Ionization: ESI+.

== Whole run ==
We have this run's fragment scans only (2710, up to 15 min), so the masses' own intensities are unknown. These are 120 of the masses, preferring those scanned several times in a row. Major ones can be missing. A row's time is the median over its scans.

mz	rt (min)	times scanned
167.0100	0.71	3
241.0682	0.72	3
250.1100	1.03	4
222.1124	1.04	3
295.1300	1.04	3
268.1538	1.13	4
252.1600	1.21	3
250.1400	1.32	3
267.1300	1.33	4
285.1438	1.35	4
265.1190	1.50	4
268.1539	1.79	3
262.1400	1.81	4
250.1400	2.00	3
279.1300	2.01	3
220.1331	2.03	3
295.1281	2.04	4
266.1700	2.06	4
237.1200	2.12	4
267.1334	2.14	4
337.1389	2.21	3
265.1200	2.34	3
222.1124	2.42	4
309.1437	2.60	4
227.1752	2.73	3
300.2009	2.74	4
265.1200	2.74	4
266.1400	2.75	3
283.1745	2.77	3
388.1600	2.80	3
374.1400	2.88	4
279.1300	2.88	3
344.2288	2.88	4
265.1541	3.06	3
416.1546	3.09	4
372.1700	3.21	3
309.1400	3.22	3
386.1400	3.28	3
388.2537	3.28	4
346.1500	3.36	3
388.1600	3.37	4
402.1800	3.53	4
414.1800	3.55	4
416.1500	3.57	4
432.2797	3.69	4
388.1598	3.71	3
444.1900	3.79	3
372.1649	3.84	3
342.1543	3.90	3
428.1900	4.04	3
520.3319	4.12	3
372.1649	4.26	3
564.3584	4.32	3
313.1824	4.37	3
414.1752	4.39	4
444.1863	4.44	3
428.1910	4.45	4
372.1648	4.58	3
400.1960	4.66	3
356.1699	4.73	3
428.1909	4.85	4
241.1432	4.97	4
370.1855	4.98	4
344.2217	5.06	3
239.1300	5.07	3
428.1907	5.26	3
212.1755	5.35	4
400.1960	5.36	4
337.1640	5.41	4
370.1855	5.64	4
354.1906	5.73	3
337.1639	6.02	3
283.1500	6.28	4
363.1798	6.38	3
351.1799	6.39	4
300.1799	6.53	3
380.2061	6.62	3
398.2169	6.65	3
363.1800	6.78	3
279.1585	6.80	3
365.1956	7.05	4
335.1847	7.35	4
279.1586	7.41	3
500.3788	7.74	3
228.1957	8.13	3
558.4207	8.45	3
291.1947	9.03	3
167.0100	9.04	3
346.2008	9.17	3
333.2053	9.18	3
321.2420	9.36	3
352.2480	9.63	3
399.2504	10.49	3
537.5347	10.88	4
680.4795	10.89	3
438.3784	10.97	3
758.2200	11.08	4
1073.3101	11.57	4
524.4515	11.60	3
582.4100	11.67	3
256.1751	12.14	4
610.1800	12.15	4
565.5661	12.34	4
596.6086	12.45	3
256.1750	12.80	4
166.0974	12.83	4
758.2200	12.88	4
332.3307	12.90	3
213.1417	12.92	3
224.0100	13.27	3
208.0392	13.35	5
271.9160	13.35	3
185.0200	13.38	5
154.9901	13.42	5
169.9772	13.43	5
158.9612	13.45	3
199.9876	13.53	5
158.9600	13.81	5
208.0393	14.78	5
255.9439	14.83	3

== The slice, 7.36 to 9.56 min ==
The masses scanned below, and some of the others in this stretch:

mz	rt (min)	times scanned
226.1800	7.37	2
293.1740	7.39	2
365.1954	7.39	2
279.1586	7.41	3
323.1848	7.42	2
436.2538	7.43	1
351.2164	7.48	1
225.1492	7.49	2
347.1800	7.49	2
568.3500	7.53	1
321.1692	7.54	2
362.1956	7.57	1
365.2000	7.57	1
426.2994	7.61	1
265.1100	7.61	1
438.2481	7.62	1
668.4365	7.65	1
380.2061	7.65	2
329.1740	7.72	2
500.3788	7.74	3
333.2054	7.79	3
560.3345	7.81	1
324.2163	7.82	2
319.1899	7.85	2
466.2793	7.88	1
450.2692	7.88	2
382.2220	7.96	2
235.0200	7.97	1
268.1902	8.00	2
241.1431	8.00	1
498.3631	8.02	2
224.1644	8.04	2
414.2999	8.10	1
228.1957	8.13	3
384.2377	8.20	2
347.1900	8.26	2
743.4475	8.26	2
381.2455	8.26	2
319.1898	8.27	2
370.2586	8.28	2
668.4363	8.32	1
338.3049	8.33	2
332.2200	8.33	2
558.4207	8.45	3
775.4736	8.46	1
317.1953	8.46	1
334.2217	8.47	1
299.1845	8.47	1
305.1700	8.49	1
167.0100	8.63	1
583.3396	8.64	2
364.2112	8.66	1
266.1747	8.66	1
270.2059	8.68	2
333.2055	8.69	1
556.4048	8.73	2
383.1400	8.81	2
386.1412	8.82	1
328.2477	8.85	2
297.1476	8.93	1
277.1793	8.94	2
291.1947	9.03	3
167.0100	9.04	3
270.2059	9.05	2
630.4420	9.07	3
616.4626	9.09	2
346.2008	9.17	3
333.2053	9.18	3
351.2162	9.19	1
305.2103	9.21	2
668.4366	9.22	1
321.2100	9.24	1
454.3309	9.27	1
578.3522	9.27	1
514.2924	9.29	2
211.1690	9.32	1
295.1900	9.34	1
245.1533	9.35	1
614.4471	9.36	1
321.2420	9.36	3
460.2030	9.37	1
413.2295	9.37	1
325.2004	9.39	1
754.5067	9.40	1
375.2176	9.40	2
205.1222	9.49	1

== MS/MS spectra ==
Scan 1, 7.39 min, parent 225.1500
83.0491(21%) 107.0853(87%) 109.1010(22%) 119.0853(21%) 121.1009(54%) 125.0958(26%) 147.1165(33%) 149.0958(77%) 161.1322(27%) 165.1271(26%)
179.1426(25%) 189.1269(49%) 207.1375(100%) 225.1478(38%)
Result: Small ions: 165.1271 C11H17O+, 161.1322 C12H17+, 149.0958 C10H13O+, 147.1165 C11H15+, 107.0853 C8H11+.

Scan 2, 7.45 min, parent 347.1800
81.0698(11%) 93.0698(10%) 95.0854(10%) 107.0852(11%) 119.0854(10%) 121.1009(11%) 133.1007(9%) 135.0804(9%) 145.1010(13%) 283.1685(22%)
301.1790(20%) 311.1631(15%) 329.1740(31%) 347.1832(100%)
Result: Small ions: 119.0854 C9H11+, 107.0852 C8H11+, 95.0854 C7H11+, 93.0698 C7H9+, 81.0698 C6H9+.

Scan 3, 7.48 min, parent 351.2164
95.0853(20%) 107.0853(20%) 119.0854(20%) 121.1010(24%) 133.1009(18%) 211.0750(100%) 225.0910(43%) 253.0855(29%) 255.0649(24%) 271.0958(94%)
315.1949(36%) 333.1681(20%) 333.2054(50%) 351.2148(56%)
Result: Assigned product ions: 333.2054 C20H29O4+, 315.1949 C20H27O3+. Composition C20H31O5+; not identified further. (p = 0.99)

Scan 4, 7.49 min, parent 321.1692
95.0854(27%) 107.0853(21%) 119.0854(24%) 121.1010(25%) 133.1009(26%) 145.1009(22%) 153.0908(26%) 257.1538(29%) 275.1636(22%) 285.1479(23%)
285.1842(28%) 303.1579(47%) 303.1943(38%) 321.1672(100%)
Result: Assigned ions: 303.1579 C18H23O4+, 285.1479 C18H21O3+, 257.1538 C17H21O2+, 153.0908 C9H13O2+, 119.0854 C9H11+, 95.0854 C7H11+. Likely formula C18H24O5 ([M+H]+, ion C18H25O5+). (p = 0.89)

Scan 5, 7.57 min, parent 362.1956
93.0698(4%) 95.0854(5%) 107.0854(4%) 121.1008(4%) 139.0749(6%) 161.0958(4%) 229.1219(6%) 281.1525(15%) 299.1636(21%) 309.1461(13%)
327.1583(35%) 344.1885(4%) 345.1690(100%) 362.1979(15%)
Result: Likely formula C20H24O5 ([M+NH4]+, ion C20H28NO5+). (p = 0.96)

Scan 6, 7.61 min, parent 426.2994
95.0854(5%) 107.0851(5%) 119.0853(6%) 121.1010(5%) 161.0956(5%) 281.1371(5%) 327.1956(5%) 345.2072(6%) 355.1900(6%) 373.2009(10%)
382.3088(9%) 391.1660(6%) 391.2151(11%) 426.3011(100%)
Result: Assigned ions: 382.3088 C26H40NO+, 119.0853 C9H11+. Tentative composition C27H40NO3+. (p = 0.60)

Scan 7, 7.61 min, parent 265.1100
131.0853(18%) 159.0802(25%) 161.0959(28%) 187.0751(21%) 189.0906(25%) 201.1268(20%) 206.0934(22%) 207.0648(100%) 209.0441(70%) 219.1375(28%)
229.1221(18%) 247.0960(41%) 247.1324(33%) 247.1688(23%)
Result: Reads as calcium adduct ion (CaC11H19N3O2+). (p = 0.53)

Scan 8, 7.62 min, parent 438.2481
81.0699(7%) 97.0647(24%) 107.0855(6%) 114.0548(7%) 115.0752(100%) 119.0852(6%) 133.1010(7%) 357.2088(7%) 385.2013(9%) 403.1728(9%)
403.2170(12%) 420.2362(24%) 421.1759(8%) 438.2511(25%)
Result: Peaks explained: 420.2362 C23H34NO6+, 115.0752 C6H11O2+, 97.0647 C6H9O+. Tentative composition C23H36NO7+. (p = 0.67)

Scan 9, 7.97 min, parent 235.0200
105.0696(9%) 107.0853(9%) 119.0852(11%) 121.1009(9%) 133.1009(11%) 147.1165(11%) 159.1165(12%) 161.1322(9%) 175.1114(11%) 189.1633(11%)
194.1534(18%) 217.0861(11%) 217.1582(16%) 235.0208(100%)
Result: Unknown.

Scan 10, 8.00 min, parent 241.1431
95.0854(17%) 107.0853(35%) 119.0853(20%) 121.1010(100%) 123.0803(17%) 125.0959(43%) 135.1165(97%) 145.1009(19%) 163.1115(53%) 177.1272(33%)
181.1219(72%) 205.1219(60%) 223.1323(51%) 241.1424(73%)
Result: Fragment formulas: 181.1219 C11H17O2+, 135.1165 C10H15+. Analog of 12-hydroxyjasmonic acid (O=C(O)CC1CCC(=O)C1CC=CCCO); mass difference +14.0157, +CH2. Likely C13H20O4, observed as [M+H]+. The formula is firmer than the structure.

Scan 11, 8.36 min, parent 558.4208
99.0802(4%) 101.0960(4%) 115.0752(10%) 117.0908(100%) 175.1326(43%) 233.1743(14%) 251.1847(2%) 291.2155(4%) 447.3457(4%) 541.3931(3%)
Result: Assigned product ions: 233.1743 C12H25O4+, 175.1326 C9H19O3+, 117.0908 C6H13O2+, 115.0752 C6H11O2+, 101.0960 C6H13O+, 99.0802 C6H11O+. [M+NH4]+ of C27H56O10; best candidate, uncertain: PPG (9), CC(O)COC(C)COC(C)COC(C)COC(C)COC(C)COC(C)COC(C)COC(C)CO. (p = 0.67). Likely class: Organooxygen compounds.
Chance of each structure for C27H56O10 [M+NH4]+:
- PPG (9), CC(O)COC(C)COC(C)COC(C)COC(C)COC(C)COC(C)COC(C)COC(C)CO (67%)
- none of these (33%)

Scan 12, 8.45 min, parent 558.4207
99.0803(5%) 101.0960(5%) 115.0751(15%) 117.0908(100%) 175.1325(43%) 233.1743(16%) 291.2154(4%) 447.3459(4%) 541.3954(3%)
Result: Fragments: 233.1743 C12H25O4+, 175.1325 C9H19O3+, 117.0908 C6H13O2+, 115.0751 C6H11O2+, 101.0960 C6H13O+, 99.0803 C6H11O+. [M+NH4]+ of C27H56O10; best candidate, uncertain: PPG (9), CC(O)COC(C)COC(C)COC(C)COC(C)COC(C)COC(C)COC(C)COC(C)CO. (p = 0.67). Likely class: Organooxygen compounds.
Chance of each structure for C27H56O10 [M+NH4]+:
- PPG (9), CC(O)COC(C)COC(C)COC(C)COC(C)COC(C)COC(C)COC(C)COC(C)CO (67%)
- none of these (33%)

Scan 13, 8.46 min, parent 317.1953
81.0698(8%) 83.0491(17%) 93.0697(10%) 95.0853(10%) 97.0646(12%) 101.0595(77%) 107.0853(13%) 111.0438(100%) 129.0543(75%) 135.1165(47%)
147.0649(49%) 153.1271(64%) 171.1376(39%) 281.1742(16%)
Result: Peaks explained: 153.1271 C10H17O+, 129.0543 C6H9O3+, 111.0438 C6H7O2+, 101.0595 C5H9O2+. Likely formula C16H28O6 ([M+H]+, ion C16H29O6+). (p = 0.96)

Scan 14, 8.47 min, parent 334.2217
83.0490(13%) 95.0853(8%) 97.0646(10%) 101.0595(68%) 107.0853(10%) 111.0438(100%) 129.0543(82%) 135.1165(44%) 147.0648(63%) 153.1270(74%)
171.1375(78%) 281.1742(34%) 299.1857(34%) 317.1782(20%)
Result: Elutes with scan 13, and together they fit one molecule, C16H28O6, as [M+H]+ there and [M+NH4]+ here. That would make the ion C16H32NO6+.
Chance of each structure for C16H28O6 [M+NH4]+:
- O=C(O)CCCCCCCCCOC(=O)CCCCC(=O)O (in silico) (17%)
- none of these (83%)

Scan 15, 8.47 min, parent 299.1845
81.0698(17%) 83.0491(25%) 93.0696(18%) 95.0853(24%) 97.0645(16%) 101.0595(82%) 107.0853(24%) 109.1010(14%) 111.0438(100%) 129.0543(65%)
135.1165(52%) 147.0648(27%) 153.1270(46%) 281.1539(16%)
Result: Elutes with scan 13, and together they fit one molecule, C16H28O6, as [M+H]+ there and [M+H-H2O]+ here. So this ion is probably C16H27O5+.

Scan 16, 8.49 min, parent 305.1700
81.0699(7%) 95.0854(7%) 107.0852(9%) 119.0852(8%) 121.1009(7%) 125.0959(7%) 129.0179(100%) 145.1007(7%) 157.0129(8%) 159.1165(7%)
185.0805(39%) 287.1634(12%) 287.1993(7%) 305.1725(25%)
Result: Small ions: 129.0179 C5H5O4+, 125.0959 C8H13O+, 107.0852 C8H11+, 95.0854 C7H11+, 81.0699 C6H9+.

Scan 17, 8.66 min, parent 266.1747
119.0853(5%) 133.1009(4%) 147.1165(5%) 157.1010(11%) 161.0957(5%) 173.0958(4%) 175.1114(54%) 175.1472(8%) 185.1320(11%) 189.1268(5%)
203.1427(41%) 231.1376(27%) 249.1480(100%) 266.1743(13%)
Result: Fragment formulas: 249.1480 C15H21O3+, 203.1427 C14H19O+, 175.1114 C12H15O+. Level 3: related to the [M+NH4]+ ion of Ambrosic acid, C=C(C(=O)O)C1CC2(C)C(=O)CCC23OC1CC3C, with -O (-15.9949 Da). That gives C15H20O3 ([M+NH4]+). The formula is firmer than the structure.

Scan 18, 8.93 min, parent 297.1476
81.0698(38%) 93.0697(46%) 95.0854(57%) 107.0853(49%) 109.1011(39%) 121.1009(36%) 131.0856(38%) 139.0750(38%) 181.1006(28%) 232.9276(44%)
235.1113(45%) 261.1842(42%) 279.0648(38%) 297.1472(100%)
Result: Tentative composition C19H21O3+. May be an in-source fragment. (p = 0.82)

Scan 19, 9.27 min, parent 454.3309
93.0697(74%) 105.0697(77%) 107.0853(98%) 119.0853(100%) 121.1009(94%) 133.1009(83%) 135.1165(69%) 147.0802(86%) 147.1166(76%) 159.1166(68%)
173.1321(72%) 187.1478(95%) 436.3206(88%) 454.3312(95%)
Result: Fragments: 436.3206 C29H42NO2+, 187.1478 C14H19+, 119.0853 C9H11+, 107.0853 C8H11+. Composition C29H44NO3+; not identified further. (p = 0.99)

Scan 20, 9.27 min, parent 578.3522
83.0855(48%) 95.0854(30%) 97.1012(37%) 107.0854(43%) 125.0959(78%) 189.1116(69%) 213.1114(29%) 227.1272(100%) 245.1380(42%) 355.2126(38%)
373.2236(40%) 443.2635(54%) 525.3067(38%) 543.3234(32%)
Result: Fragments: 443.2635 C23H39O8+, 227.1272 C12H19O4+, 189.1116 C9H17O4+, 125.0959 C8H13O+, 107.0854 C8H11+, 83.0855 C6H11+. Composition C28H52NO11+; not identified further. (p = 0.99) Likely class: Glycerolipids.

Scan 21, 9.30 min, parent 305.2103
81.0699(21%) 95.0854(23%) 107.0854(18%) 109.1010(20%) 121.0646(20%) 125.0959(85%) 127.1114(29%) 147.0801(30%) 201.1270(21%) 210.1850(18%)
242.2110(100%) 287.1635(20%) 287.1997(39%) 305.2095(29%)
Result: Assigned ions: 287.1997 C19H27O2+, 147.0801 C10H11O+, 127.1114 C8H15O+, 125.0959 C8H13O+. Likely formula C19H28O3 ([M+H]+, ion C19H29O3+). (p = 0.76)

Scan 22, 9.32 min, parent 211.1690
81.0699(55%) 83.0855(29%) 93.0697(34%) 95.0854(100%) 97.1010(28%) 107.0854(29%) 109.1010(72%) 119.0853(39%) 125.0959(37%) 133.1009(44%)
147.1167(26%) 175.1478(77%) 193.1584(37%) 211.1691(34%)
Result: Fragments: 175.1478 C13H19+, 109.1010 C8H13+, 95.0854 C7H11+. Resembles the [M+H-H2O]+ spectrum of 3-hydroxylauric acid (CCCCCCCCCC(O)CC(=O)O, m/z 199.1693); the precursor differs by +C. That gives C13H23O2+. The formula is firmer than the structure.

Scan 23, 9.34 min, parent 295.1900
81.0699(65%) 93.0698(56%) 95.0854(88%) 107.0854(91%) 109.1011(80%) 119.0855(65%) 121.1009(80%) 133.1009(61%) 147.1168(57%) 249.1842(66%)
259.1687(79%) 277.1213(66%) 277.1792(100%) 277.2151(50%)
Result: Composition C17H27O4+; not identified further. (p = 0.99)

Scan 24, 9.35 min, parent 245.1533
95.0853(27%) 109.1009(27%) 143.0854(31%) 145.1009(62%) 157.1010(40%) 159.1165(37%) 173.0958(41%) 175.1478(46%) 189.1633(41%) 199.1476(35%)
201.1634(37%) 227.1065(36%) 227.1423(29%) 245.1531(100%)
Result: Fragments: 189.1633 C14H21+, 175.1478 C13H19+, 173.0958 C12H13O+. Composition C16H21O2+; not identified further. (p = 1.00)

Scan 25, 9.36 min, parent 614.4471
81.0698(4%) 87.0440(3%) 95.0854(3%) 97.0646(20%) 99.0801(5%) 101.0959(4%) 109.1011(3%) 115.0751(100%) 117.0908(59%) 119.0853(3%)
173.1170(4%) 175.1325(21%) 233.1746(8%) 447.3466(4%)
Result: Fragments: 175.1325 C9H19O3+, 117.0908 C6H13O2+, 115.0751 C6H11O2+, 97.0646 C6H9O+. Likely formula C30H60O11 ([M+NH4]+, ion C30H64NO11+). (p = 0.94). Likely class: Organooxygen compounds.
Chance of each structure for C30H60O11 [M+NH4]+:
- CC(O)COC(C)COC(C)COC(C)COC(C)COC(C)COC(C)COC(C)COC(C)COCC1CO1 (in silico) (14%)
- CC(CO)OCC(C)OCC(C)OCC(C)OCC(C)OCC(C)OCC(C)OCC(C)OCC(C)OCC1CO1 (in silico) (3%)
- none of these (83%)

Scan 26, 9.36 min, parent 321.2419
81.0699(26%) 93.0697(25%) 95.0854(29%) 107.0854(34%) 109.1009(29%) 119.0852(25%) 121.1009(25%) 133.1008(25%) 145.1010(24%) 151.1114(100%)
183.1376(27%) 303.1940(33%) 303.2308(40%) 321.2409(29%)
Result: Assigned ions: 303.2308 C20H31O2+, 151.1114 C10H15O+, 109.1009 C8H13+, 107.0854 C8H11+. Likely formula C20H32O3 ([M+H]+, ion C20H33O3+). (p = 0.73)

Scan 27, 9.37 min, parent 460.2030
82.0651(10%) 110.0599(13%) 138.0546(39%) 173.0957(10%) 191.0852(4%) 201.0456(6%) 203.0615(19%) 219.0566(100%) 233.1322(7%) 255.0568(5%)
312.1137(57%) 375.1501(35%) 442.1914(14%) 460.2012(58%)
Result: Assigned product ions: 233.1322 C18H17+, 82.0651 C5H8N+. Formula C28H30NO3P ([M+H]+), rings plus double bonds: 15. No structure assigned.

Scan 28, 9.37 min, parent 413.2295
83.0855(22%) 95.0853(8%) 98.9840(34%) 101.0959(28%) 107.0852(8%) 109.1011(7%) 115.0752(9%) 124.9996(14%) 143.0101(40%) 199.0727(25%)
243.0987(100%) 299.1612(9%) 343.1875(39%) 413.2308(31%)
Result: Peaks explained: 343.1875 C14H32O7P+, 243.0987 C8H20O6P+, 143.0101 C2H8O5P+, 98.9840 H4O4P+. Likely formula C18H37O8P ([M+H]+, ion C18H38O8P+). (p = 0.93) Likely class: Organic phosphoric acids and derivatives.

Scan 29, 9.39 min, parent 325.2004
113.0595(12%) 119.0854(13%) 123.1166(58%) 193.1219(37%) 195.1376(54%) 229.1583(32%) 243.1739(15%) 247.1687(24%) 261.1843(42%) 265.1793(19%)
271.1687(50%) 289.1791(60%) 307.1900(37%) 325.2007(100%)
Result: Assigned product ions: 289.1791 C18H25O3+, 195.1376 C12H19O2+, 123.1166 C9H15+. Composition C18H29O5+; not identified further. (p = 1.00)

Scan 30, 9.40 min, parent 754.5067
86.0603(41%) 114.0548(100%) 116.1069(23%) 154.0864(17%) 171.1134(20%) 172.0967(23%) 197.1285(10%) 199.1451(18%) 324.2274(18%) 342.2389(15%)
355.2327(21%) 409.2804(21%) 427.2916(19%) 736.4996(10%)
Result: Fragments: 116.1069 C6H14NO+, 114.0548 C5H8NO2+, 86.0603 C4H8NO+. Likely formula C37H67N7O9 ([M+H]+, ion C37H68N7O9+). (p = 0.96)

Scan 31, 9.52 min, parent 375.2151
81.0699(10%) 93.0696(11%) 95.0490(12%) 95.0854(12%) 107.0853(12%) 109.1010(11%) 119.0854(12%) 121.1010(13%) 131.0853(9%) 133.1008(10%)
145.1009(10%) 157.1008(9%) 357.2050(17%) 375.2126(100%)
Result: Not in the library, but it fragments like 7-ethenyl-1,4a,7-trimethyl-6-oxo-2,3,4,8,8a,9,10,10a-octahydrophenanthrene-1-carboxylic acid (C=CC1(C)CC2=C(CC1=O)C1(C)CCCC(C)(C(=O)O)C1CC2) offset by +58.0055 = +C2H2O2. Formula C22H30O5, [M+H]+. The scaffold is a hypothesis.

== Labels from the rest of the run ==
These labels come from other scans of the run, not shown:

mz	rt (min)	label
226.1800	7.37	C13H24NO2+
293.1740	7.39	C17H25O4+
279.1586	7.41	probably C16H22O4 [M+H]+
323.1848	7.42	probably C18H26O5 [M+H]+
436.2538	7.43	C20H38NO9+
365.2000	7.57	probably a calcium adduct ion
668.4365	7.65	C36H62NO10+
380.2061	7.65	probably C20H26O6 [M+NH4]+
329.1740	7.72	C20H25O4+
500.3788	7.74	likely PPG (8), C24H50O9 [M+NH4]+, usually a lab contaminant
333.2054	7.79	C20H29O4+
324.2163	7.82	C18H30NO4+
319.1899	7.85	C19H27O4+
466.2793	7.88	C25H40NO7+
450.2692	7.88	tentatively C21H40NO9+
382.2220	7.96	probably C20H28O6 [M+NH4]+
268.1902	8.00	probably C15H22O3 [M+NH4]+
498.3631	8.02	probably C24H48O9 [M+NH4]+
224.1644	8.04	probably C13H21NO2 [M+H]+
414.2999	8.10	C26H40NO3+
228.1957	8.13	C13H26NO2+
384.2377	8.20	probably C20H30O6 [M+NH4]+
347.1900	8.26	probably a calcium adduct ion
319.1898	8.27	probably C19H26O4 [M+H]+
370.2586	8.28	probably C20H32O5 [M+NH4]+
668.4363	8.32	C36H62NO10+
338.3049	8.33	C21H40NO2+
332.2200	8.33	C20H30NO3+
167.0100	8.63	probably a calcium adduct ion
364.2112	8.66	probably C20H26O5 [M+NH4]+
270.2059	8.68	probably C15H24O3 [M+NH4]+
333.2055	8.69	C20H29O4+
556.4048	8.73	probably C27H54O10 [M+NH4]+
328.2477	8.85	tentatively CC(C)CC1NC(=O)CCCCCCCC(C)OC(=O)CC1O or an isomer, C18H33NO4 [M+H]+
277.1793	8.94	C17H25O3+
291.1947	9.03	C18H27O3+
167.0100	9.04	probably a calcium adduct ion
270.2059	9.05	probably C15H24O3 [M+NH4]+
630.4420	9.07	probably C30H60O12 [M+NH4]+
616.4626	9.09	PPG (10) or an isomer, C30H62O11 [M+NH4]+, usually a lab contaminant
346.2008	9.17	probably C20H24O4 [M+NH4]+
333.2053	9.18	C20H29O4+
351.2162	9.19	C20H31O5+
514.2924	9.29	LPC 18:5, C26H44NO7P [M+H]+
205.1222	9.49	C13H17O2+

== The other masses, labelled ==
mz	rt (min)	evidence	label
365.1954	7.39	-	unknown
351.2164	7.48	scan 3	C20H31O5+
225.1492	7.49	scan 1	unknown
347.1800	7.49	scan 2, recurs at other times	unknown (perhaps background, or a peak's tail)
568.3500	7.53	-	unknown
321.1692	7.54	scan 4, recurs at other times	probably C18H24O5 [M+H]+ (perhaps background, or a peak's tail)
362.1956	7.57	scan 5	probably C20H24O5 [M+NH4]+
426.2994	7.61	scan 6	tentatively C27H40NO3+
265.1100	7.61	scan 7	probably a calcium adduct ion
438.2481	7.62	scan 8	tentatively C23H36NO7+
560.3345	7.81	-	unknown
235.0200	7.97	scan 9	unknown
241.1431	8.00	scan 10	probably C13H20O4 [M+H]+
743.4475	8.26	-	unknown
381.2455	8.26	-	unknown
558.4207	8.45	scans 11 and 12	tentatively PPG (9), C27H56O10 [M+NH4]+, usually a lab contaminant
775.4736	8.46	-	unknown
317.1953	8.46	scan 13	probably C16H28O6 [M+H]+
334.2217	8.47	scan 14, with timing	probably [M+NH4]+ of the molecule that gives 317.1953 (C16H28O6)
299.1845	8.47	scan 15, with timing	probably [M+H-H2O]+ of the molecule that gives 317.1953 (C16H28O6)
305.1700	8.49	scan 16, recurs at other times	unknown (perhaps background, or a peak's tail)
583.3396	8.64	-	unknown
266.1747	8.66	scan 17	probably C15H20O3 [M+NH4]+
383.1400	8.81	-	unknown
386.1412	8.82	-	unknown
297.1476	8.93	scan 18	tentatively C19H21O3+
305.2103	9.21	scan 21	probably C19H28O3 [M+H]+
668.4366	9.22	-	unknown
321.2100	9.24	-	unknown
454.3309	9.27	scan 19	C29H44NO3+
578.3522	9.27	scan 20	C28H52NO11+
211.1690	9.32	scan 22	C13H23O2+
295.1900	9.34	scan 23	C17H27O4+
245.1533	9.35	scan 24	C16H21O2+
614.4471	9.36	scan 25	probably C30H60O11 [M+NH4]+
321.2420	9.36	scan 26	probably C20H32O3 [M+H]+
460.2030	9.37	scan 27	probably C28H30NO3P [M+H]+
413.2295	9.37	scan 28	probably C18H37O8P [M+H]+
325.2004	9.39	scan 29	C18H29O5+
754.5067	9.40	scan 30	probably C37H67N7O9 [M+H]+
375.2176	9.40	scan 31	probably C22H30O5 [M+H]+

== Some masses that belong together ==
- At 8.46 min, 3 masses probably come from one molecule, C16H28O6: 317.1953 [M+H]+, 334.2217 [M+NH4]+ and 299.1845 [M+H-H2O]+.